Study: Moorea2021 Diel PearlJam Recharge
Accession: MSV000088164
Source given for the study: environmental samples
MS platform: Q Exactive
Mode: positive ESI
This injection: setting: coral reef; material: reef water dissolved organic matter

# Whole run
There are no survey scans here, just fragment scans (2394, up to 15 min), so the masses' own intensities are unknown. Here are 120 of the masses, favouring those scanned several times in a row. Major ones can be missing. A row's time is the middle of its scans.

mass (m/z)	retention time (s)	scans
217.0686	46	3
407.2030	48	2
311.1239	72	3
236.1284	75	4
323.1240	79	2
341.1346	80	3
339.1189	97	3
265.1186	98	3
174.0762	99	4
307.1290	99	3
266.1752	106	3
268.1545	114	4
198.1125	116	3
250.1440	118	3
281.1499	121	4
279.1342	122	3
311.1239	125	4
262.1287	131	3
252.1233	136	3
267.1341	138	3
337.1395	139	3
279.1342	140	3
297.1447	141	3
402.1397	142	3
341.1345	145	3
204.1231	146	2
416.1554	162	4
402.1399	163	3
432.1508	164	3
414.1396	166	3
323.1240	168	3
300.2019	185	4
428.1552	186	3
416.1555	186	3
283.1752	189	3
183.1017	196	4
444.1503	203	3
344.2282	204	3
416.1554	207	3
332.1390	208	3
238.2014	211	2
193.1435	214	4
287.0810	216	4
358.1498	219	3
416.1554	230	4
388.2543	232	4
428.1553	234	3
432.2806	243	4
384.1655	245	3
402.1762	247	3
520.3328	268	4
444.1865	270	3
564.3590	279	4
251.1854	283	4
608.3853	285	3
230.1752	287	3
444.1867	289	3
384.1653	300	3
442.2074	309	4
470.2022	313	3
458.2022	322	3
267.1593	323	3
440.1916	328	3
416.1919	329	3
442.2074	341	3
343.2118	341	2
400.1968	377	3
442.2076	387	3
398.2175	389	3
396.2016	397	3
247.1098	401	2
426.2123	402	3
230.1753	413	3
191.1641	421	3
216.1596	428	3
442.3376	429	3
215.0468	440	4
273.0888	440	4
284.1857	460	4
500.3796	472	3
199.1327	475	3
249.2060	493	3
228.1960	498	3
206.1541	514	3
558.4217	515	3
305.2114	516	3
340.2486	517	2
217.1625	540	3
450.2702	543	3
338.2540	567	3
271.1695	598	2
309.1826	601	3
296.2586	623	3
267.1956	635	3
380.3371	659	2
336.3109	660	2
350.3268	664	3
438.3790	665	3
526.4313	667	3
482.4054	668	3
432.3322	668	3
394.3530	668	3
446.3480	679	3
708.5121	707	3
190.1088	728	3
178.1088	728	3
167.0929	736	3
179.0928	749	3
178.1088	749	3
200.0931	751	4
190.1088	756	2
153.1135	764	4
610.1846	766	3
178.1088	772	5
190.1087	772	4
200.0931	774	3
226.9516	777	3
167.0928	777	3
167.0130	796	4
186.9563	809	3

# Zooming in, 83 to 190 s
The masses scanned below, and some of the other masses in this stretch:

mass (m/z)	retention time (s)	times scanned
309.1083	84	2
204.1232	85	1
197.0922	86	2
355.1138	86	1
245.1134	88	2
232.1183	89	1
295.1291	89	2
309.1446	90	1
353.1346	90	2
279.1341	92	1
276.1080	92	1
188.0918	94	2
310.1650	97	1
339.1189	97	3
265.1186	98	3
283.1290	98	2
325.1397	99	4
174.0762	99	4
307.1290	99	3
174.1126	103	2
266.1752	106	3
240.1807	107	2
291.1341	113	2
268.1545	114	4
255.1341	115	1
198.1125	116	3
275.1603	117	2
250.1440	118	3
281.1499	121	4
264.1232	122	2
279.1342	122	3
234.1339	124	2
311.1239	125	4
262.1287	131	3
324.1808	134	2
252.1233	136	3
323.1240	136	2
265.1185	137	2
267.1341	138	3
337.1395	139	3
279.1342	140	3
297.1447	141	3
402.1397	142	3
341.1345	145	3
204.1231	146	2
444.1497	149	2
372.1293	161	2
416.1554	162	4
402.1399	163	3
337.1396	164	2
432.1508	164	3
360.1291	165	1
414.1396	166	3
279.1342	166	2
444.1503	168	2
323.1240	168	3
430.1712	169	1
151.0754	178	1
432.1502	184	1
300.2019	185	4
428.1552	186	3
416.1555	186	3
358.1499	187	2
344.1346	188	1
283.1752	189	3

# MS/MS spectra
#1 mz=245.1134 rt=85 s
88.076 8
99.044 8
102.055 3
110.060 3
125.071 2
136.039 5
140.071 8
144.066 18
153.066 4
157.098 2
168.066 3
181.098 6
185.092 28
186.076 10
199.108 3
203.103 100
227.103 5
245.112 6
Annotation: Composition C10H17N2O5+; not identified further. Likely class: Carboxylic acids and derivatives.
Peak assignments:
- 88.076: C4H10NO+
- 99.044: C5H7O2+
- 136.039: C7H6NO2+
- 140.071: C7H10NO2+
- 144.066: C6H10NO3+
- 153.066: C7H9N2O2+ (C3H8O3 lost)
- 181.098: C9H13N2O2+ (CH2O2 + H2O lost)
- 185.092: C8H13N2O3+ (C2H4O2 lost)
- 186.076: C8H12NO4+ (C2H5NO lost)
- 203.103: C8H15N2O4+ (C2H2O lost)
- 227.103: C10H15N2O4+ (H2O lost)
- 245.112: C10H17N2O5+ (precursor)

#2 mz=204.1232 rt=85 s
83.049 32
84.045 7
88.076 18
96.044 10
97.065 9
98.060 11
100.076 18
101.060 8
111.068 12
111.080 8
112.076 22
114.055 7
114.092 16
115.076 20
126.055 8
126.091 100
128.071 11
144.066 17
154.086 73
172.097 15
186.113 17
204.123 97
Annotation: Composition C9H18NO4+; not identified further.
Peak assignments:
- 83.049: C5H7O+
- 84.045: C4H6NO+
- 88.076: C4H10NO+
- 96.044: C5H6NO+
- 97.065: C6H9O+
- 98.060: C5H8NO+
- 100.076: C5H10NO+
- 101.060: C5H9O2+
- 111.080: C7H11O+ (C2H7NO3 lost)
- 112.076: C6H10NO+ (C3H8O3 lost)
- 114.055: C5H8NO2+ (C4H10O2 lost)
- 114.092: C6H12NO+ (C3H6O3 lost)
- 115.076: C6H11O2+ (C3H7NO2 lost)
- 126.055: C6H8NO2+
- 126.091: C7H12NO+ (C2H6O3 lost)
- 128.071: C6H10NO2+ (C3H8O2 lost)
- 144.066: C6H10NO3+ (C3H8O lost)
- 154.086: C8H12NO2+
- 172.097: C8H14NO3+ (CH4O lost)
- 186.113: C9H16NO3+ (H2O lost)
- 204.123: C9H18NO4+ (precursor)

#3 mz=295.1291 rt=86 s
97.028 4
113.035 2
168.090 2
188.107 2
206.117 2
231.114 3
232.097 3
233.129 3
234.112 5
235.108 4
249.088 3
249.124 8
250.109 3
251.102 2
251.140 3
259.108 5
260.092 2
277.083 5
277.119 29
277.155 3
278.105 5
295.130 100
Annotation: Composition C14H19N2O5+; not identified further.
Peak assignments:
- 97.028: C5H5O2+
- 113.035: C4H5N2O2+
- 188.107: C12H14NO+
- 206.117: C12H16NO2+ (C2H3NO3 lost)
- 231.114: C13H15N2O2+ (CH2O2 + H2O lost)
- 232.097: C13H14NO3+ (CH5NO2 lost)
- 233.129: C13H17N2O2+ (CH2O3 lost)
- 234.112: C13H16NO3+ (CH3NO2 lost)
- 235.108: C12H15N2O3+ (C2H4O2 lost)
- 249.088: C12H13N2O4+ (C2H6O lost)
- 249.124: C13H17N2O3+ (CH2O2 lost)
- 251.102: C12H15N2O4+ (C2H4O lost)
- 259.108: C14H15N2O3+ (2 H2O lost)
- 260.092: C14H14NO4+ (H2O + NH3 lost)
- 277.119: C14H17N2O4+ (H2O lost)
- 295.130: C14H19N2O5+ (precursor)

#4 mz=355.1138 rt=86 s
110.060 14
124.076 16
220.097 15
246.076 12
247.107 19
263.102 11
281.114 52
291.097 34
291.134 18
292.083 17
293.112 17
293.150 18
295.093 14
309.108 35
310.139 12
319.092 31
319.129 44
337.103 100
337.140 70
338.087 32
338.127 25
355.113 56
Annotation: C15H19N2O8+; most likely C15H18N2O8 as [M+H]+. No structure assigned.
Peak assignments:
- 110.060: C6H8NO+
- 124.076: C7H10NO+
- 220.097: C12H14NO3+
- 246.076: C13H12NO4+
- 247.107: C13H15N2O3+
- 263.102: C13H15N2O4+ (C2H4O4 lost)
- 281.114: C13H17N2O5+ (C2H2O3 lost)
- 292.083: C14H14NO6+ (CH5NO2 lost)
- 295.093: C13H15N2O6+ (C2H4O2 lost)
- 309.108: C14H17N2O6+ (CH2O2 lost)
- 319.092: C15H15N2O6+ (2 H2O lost)
- 337.103: C15H17N2O7+ (H2O lost)
- 338.087: C15H16NO8+ (NH3 lost)
- 355.113: C15H19N2O8+ (precursor)

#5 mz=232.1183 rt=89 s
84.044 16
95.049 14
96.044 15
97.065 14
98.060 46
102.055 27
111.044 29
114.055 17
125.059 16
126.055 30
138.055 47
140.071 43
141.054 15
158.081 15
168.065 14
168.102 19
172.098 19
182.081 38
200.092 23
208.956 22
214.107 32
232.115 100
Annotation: Composition C10H18NO5+; not identified further.
Peak assignments:
- 84.044: C4H6NO+
- 95.049: C6H7O+
- 96.044: C5H6NO+
- 97.065: C6H9O+
- 98.060: C5H8NO+
- 102.055: C4H8NO2+
- 111.044: C6H7O2+
- 114.055: C5H8NO2+
- 125.059: C7H9O2+
- 126.055: C6H8NO2+
- 138.055: C7H8NO2+
- 140.071: C7H10NO2+ (C3H8O3 lost)
- 141.054: C7H9O3+ (C3H9NO2 lost)
- 158.081: C7H12NO3+ (C3H6O2 lost)
- 168.065: C8H10NO3+
- 168.102: C9H14NO2+ (CH2O2 + H2O lost)
- 172.098: C8H14NO3+ (C2H4O2 lost)
- 182.081: C9H12NO3+
- 200.092: C9H14NO4+ (CH4O lost)
- 214.107: C10H16NO4+ (H2O lost)

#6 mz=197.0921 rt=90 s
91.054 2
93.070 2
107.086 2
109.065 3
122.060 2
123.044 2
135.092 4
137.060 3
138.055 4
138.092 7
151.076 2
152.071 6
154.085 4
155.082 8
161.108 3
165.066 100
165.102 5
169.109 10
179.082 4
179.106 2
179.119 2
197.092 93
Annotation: Composition C9H13N2O3+; not identified further.
Peak assignments:
- 138.055: C7H8NO2+ (C2H5NO lost)
- 138.092: C8H12NO+ (CHNO2 lost)
- 152.071: C8H10NO2+ (CH3NO lost)
- 155.082: C7H11N2O2+ (C2H2O lost)
- 165.066: C8H9N2O2+ (CH4O lost)
- 179.082: C9H11N2O2+ (H2O lost)
- 197.092: C9H13N2O3+ (precursor)

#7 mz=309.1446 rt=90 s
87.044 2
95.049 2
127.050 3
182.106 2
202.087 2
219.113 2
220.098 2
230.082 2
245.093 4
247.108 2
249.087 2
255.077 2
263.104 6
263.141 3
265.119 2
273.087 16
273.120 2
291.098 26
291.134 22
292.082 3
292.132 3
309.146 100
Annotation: Composition C15H21N2O5+; not identified further. A better scan would help confirm this.

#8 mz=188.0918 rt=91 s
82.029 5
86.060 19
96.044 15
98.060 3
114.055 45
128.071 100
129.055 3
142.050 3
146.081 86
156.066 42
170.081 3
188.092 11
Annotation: C8H14NO4+; most likely C8H13NO4 as [M+H]+. No structure assigned.
Candidates for C8H13NO4 [M+H]+, with the chance of each:
- methyl (2S,4R)-1-acetyl-4-hydroxypyrrolidine-2-carboxylate, COC(=O)C1CC(O)CN1C(C)=O 8%
- methyl (Z)-2-acetamido-4-methoxybut-2-enoate, COCC=C(NC(C)=O)C(=O)OC 6%
- none of these 86%
Peak assignments:
- 82.029: C4H4NO+
- 86.060: C4H8NO+
- 96.044: C5H6NO+ (C3H8O3 lost)
- 114.055: C5H8NO2+ (C3H6O2 lost)
- 128.071: C6H10NO2+ (C2H4O2 lost)
- 146.081: C6H12NO3+ (C2H2O lost)
- 156.066: C7H10NO3+ (CH4O lost)
- 188.092: C8H14NO4+ (precursor)

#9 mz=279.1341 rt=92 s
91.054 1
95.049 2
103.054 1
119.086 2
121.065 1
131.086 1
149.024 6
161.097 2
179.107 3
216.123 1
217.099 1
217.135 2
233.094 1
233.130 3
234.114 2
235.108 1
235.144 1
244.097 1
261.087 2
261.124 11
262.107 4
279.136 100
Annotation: Tentative composition C14H19N2O4+.
Peak assignments:
- 91.054: C7H7+
- 95.049: C6H7O+
- 103.054: C8H7+
- 119.086: C9H11+
- 121.065: C8H9O+
- 131.086: C10H11+
- 149.024: C8H5O3+
- 161.097: C11H13O+
- 179.107: C11H15O2+
- 235.108: C12H15N2O3+ (C2H4O lost)
- 235.144: C13H19N2O2+ (CO2 lost)
- 244.097: C14H14NO3+ (H2O + NH3 lost)
- 261.124: C14H17N2O3+ (H2O lost)
- 262.107: C14H16NO4+ (NH3 lost)
- 279.136: C14H19N2O4+ (precursor)

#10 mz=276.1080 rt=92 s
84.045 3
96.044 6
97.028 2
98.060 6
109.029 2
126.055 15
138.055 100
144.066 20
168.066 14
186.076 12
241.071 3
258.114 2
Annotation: Composition C11H18NO7+; not identified further. Likely class: Organooxygen compounds.
Peak assignments:
- 96.044: C5H6NO+
- 98.060: C5H8NO+
- 126.055: C6H8NO2+
- 138.055: C7H8NO2+
- 144.066: C6H10NO3+
- 168.066: C8H10NO3+
- 186.076: C8H12NO4+ (C3H6O3 lost)

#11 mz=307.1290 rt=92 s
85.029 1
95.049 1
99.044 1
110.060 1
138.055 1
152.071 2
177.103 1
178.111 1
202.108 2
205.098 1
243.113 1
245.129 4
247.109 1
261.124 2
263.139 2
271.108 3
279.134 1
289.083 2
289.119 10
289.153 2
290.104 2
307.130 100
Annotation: Composition C15H19N2O5+; not identified further.
Peak assignments:
- 85.029: C4H5O2+
- 95.049: C6H7O+
- 99.044: C5H7O2+
- 110.060: C6H8NO+
- 138.055: C7H8NO2+
- 152.071: C8H10NO2+
- 177.103: C10H13N2O+
- 178.111: C10H14N2O+•
- 202.108: C9H16NO4+
- 205.098: C11H13N2O2+
- 243.113: C14H15N2O2+ (CH2O2 + H2O lost)
- 245.129: C14H17N2O2+ (CH2O3 lost)
- 247.109: C13H15N2O3+ (C2H4O2 lost)
- 261.124: C14H17N2O3+ (CH2O2 lost)
- 263.139: C14H19N2O3+ (CO2 lost)
- 271.108: C15H15N2O3+ (2 H2O lost)
- 279.134: C14H19N2O4+ (CO lost)
- 289.119: C15H17N2O4+ (H2O lost)
- 307.130: C15H19N2O5+ (precursor)

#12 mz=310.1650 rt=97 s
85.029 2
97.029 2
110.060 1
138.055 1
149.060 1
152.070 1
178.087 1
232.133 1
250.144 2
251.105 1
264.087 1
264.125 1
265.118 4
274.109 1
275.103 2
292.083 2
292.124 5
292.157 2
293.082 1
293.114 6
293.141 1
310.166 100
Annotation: Losses from the precursor: C2H4O2 to 250.144. By mass alone: 152.070 C8H10NO2+, 138.055 C7H8NO2+, 110.060 C6H8NO+, 97.029 C5H5O2+, 85.029 C4H5O2+.

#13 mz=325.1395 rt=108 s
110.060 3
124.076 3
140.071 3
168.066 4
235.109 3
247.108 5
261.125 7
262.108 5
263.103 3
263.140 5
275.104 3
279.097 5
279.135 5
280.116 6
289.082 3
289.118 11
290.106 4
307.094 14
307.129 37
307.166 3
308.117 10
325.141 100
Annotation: C15H21N2O6+; most likely C15H20N2O6 as [M+H]+. No structure assigned.
Peak assignments:
- 110.060: C6H8NO+
- 124.076: C7H10NO+
- 140.071: C7H10NO2+
- 168.066: C8H10NO3+
- 235.109: C12H15N2O3+ (C3H6O3 lost)
- 247.108: C13H15N2O3+ (C2H6O3 lost)
- 262.108: C14H16NO4+ (CH5NO2 lost)
- 263.103: C13H15N2O4+ (C2H6O2 lost)
- 263.140: C14H19N2O3+ (CH2O3 lost)
- 279.097: C13H15N2O5+ (C2H6O lost)
- 279.135: C14H19N2O4+ (CH2O2 lost)
- 289.118: C15H17N2O4+ (2 H2O lost)
- 307.129: C15H19N2O5+ (H2O lost)
- 325.141: C15H21N2O6+ (precursor)

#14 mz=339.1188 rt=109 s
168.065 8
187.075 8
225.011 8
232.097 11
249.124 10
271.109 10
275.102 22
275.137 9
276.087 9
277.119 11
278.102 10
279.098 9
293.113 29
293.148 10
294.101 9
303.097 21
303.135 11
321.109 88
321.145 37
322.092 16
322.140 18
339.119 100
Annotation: C15H19N2O7+; most likely C15H18N2O7 as [M+H]+. No structure assigned.
Peak assignments:
- 168.065: C8H10NO3+
- 187.075: C12H11O2+
- 232.097: C13H14NO3+
- 249.124: C13H17N2O3+ (C2H2O4 lost)
- 275.102: C14H15N2O4+ (CH2O2 + H2O lost)
- 276.087: C14H14NO5+ (CH5NO2 lost)
- 277.119: C14H17N2O4+ (CH2O3 lost)
- 278.102: C14H16NO5+ (CH3NO2 lost)
- 279.098: C13H15N2O5+ (C2H4O2 lost)
- 293.113: C14H17N2O5+ (CH2O2 lost)
- 303.097: C15H15N2O5+ (2 H2O lost)
- 321.109: C15H17N2O6+ (H2O lost)
- 322.092: C15H16NO7+ (NH3 lost)
- 339.119: C15H19N2O7+ (precursor)

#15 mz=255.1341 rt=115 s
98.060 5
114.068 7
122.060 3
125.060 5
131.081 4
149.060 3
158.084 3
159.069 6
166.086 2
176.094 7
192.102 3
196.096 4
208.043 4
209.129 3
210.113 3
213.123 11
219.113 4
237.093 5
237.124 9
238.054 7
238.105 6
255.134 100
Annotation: Tentative composition C12H19N2O4+.
Peak assignments:
- 98.060: C5H8NO+
- 122.060: C7H8NO+
- 125.060: C7H9O2+
- 131.081: C5H11N2O2+
- 149.060: C9H9O2+
- 158.084: C10H10N2+•
- 159.069: C10H9NO+•
- 166.086: C9H12NO2+ (C3H7NO2 lost)
- 176.094: C10H12N2O+•
- 192.102: C11H14NO2+ (CH5NO2 lost)
- 209.129: C11H17N2O2+ (CH2O2 lost)
- 210.113: C11H16NO3+ (CH3NO lost)
- 213.123: C10H17N2O3+ (C2H2O lost)
- 219.113: C12H15N2O2+ (2 H2O lost)
- 237.124: C12H17N2O3+ (H2O lost)
- 255.134: C12H19N2O4+ (precursor)

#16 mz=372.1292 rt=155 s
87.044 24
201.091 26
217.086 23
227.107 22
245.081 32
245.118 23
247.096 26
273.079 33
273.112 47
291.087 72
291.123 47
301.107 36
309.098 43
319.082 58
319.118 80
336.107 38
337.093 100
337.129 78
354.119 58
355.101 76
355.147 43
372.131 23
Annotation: Composition C16H22NO9+; not identified further.
Peak assignments:
- 87.044: C4H7O2+
- 201.091: C13H13O2+
- 217.086: C13H13O3+
- 227.107: C15H15O2+
- 245.081: C14H13O4+
- 245.118: C15H17O3+
- 291.087: C15H15O6+
- 309.098: C15H17O7+ (CH5NO2 lost)
- 319.082: C16H15O7+ (2 H2O + NH3 lost)
- 337.093: C16H17O8+ (H2O + NH3 lost)
- 354.119: C16H20NO8+ (H2O lost)
- 372.131: C16H22NO9+ (precursor)

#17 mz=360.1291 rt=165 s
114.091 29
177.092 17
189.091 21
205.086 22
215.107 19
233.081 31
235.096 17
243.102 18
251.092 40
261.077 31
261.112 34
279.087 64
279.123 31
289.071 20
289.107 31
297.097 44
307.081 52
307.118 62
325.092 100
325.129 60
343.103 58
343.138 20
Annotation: Composition C15H22NO9+; not identified further.
Peak assignments:
- 177.092: C11H13O2+
- 189.091: C12H13O2+
- 205.086: C12H13O3+
- 215.107: C14H15O2+
- 233.081: C13H13O4+
- 235.096: C13H15O4+
- 251.092: C13H15O5+
- 261.077: C14H13O5+
- 279.087: C14H15O6+
- 289.071: C15H13O6+
- 297.097: C14H17O7+ (CH5NO2 lost)
- 307.081: C15H15O7+ (2 H2O + NH3 lost)
- 325.092: C15H17O8+ (H2O + NH3 lost)
- 343.103: C15H19O9+ (NH3 lost)

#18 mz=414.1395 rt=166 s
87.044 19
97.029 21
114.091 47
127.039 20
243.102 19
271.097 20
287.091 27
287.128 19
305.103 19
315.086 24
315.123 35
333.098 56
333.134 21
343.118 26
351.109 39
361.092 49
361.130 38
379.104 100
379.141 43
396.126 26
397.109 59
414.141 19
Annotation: Composition C18H24NO10+; not identified further.
Peak assignments:
- 87.044: C4H7O2+
- 97.029: C5H5O2+
- 127.039: C6H7O3+
- 243.102: C15H15O3+
- 271.097: C16H15O4+
- 287.091: C16H15O5+
- 287.128: C17H19O4+
- 305.103: C16H17O6+
- 315.086: C17H15O6+
- 333.098: C17H17O7+
- 361.092: C18H17O8+ (2 H2O + NH3 lost)
- 379.104: C18H19O9+ (H2O + NH3 lost)
- 414.141: C18H24NO10+ (precursor)

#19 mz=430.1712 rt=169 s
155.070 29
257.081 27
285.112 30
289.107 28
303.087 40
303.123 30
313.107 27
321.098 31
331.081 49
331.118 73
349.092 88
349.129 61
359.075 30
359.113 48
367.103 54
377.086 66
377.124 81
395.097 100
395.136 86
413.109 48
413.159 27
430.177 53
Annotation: By mass alone: 155.070 C8H11O3+.

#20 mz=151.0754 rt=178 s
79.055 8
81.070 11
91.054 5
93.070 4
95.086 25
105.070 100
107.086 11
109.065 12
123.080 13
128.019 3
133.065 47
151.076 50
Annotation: Level 3: related to the [M+H-H2O]+ ion of 3,4-dihydroxyphenylglycol, OCC(O)c1ccc(O)c(O)c1, with +CH2 -O (-1.9793 Da). 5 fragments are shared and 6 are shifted. Ion formula C9H11O2+. The formula is firmer than the structure.
Peak assignments:
- 79.055: C6H7+ (C3H4O2 lost)
- 81.070: C6H9+ (C3H2O2 lost)
- 91.054: C7H7+ (C2H4O2 lost)
- 93.070: C7H9+ (C2H2O2 lost)
- 95.086: C7H11+ (C2O2 lost)
- 105.070: C8H9+ (CH2O2 lost)
- 107.086: C8H11+ (CO2 lost)
- 109.065: C7H9O+ (C2H2O lost)
- 123.080: C8H11O+ (CO lost)
- 133.065: C9H9O+ (H2O lost)
- 151.076: C9H11O2+ (precursor)

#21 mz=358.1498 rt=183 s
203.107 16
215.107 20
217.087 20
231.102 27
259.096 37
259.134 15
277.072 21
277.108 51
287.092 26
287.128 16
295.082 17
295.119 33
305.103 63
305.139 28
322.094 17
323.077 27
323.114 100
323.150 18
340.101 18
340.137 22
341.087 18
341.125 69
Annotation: C16H24NO8+; most likely C16H20O8 as [M+NH4]+. No structure assigned.
Peak assignments:
- 203.107: C13H15O2+
- 215.107: C14H15O2+
- 217.087: C13H13O3+
- 231.102: C14H15O3+
- 259.096: C15H15O4+
- 277.072: C14H13O6+
- 277.108: C15H17O5+
- 287.092: C16H15O5+
- 295.082: C14H15O7+
- 305.103: C16H17O6+ (2 H2O + NH3 lost)

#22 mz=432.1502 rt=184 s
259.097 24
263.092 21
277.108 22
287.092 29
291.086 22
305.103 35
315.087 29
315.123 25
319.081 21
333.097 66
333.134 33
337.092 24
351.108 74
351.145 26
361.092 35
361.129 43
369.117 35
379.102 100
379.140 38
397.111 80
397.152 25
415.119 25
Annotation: C18H26NO11+; most likely C18H22O11 as [M+NH4]+. No structure assigned.
Peak assignments:
- 259.097: C15H15O4+
- 263.092: C14H15O5+
- 277.108: C15H17O5+
- 287.092: C16H15O5+
- 291.086: C15H15O6+
- 305.103: C16H17O6+
- 315.087: C17H15O6+
- 319.081: C16H15O7+
- 333.097: C17H17O7+
- 337.092: C16H17O8+
- 351.108: C17H19O8+
- 361.092: C18H17O8+
- 379.102: C18H19O9+ (2 H2O + NH3 lost)

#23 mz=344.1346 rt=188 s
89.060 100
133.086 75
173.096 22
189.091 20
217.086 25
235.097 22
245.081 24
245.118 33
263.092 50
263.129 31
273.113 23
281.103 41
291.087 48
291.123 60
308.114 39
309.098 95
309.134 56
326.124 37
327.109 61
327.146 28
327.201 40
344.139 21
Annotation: Composition C15H22NO8+; not identified further.
Peak assignments:
- 89.060: C4H9O2+
- 133.086: C6H13O3+
- 173.096: C12H13O+
- 189.091: C12H13O2+
- 217.086: C13H13O3+
- 235.097: C13H15O4+
- 245.081: C14H13O4+
- 263.092: C14H15O5+
- 281.103: C14H17O6+ (CH5NO2 lost)
- 291.087: C15H15O6+ (2 H2O + NH3 lost)
- 309.098: C15H17O7+ (H2O + NH3 lost)
- 326.124: C15H20NO7+ (H2O lost)
- 327.109: C15H19O8+ (NH3 lost)

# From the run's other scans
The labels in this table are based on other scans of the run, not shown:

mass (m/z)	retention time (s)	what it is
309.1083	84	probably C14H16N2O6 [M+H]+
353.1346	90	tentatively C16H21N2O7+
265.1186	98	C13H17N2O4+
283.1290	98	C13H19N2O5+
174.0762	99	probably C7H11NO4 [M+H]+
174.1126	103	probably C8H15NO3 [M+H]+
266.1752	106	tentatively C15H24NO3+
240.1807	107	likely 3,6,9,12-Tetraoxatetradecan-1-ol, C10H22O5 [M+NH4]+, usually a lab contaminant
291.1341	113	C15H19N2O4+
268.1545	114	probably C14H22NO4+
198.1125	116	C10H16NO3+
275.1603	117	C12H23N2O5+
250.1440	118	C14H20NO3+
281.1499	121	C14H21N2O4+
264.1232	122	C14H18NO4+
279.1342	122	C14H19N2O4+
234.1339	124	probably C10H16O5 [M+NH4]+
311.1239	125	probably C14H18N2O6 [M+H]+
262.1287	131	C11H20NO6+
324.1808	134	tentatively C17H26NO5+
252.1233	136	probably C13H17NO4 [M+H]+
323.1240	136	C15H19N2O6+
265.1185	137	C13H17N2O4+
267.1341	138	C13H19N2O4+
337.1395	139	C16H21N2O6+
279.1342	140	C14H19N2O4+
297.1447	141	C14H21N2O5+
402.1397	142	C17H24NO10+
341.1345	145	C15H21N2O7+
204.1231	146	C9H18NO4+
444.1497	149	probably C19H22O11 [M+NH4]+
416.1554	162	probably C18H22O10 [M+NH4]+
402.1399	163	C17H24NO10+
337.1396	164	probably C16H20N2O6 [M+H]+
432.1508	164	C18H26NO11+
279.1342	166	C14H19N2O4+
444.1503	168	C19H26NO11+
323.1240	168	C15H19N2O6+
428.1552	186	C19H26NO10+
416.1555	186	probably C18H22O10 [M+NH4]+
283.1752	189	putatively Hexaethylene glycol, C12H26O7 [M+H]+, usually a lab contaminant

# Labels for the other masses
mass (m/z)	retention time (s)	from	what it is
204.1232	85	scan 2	C9H18NO4+
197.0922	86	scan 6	C9H13N2O3+
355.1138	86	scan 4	probably C15H18N2O8 [M+H]+
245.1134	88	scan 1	C10H17N2O5+
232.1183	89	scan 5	C10H18NO5+
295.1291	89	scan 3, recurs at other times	C14H19N2O5+ (perhaps background, or a peak's tail)
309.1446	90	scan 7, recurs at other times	probably C15H21N2O5+ (perhaps background, or a peak's tail)
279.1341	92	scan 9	tentatively C14H19N2O4+
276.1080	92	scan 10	C11H18NO7+
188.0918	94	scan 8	probably C8H13NO4 [M+H]+
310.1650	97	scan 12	not assigned
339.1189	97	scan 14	probably C15H18N2O7 [M+H]+
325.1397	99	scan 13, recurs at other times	probably C15H20N2O6 [M+H]+ (perhaps background, or a peak's tail)
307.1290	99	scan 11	C15H19N2O5+
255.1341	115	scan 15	tentatively C12H19N2O4+
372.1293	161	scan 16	C16H22NO9+
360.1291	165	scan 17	C15H22NO9+
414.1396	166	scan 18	C18H24NO10+
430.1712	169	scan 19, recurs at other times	not assigned (perhaps background, or a peak's tail)
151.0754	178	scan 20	C9H11O2+
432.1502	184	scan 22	probably C18H22O11 [M+NH4]+
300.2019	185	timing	probably [M+NH4]+ of the molecule that gives 283.1752 (putatively Hexaethylene glycol), usually a lab contaminant
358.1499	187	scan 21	probably C16H20O8 [M+NH4]+
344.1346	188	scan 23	C15H22NO8+

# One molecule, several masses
- At 189 s, 2 masses probably come from one molecule, putatively Hexaethylene glycol (C12H26O7), usually a lab contaminant: 283.1752 [M+H]+ and 300.2019 [M+NH4]+.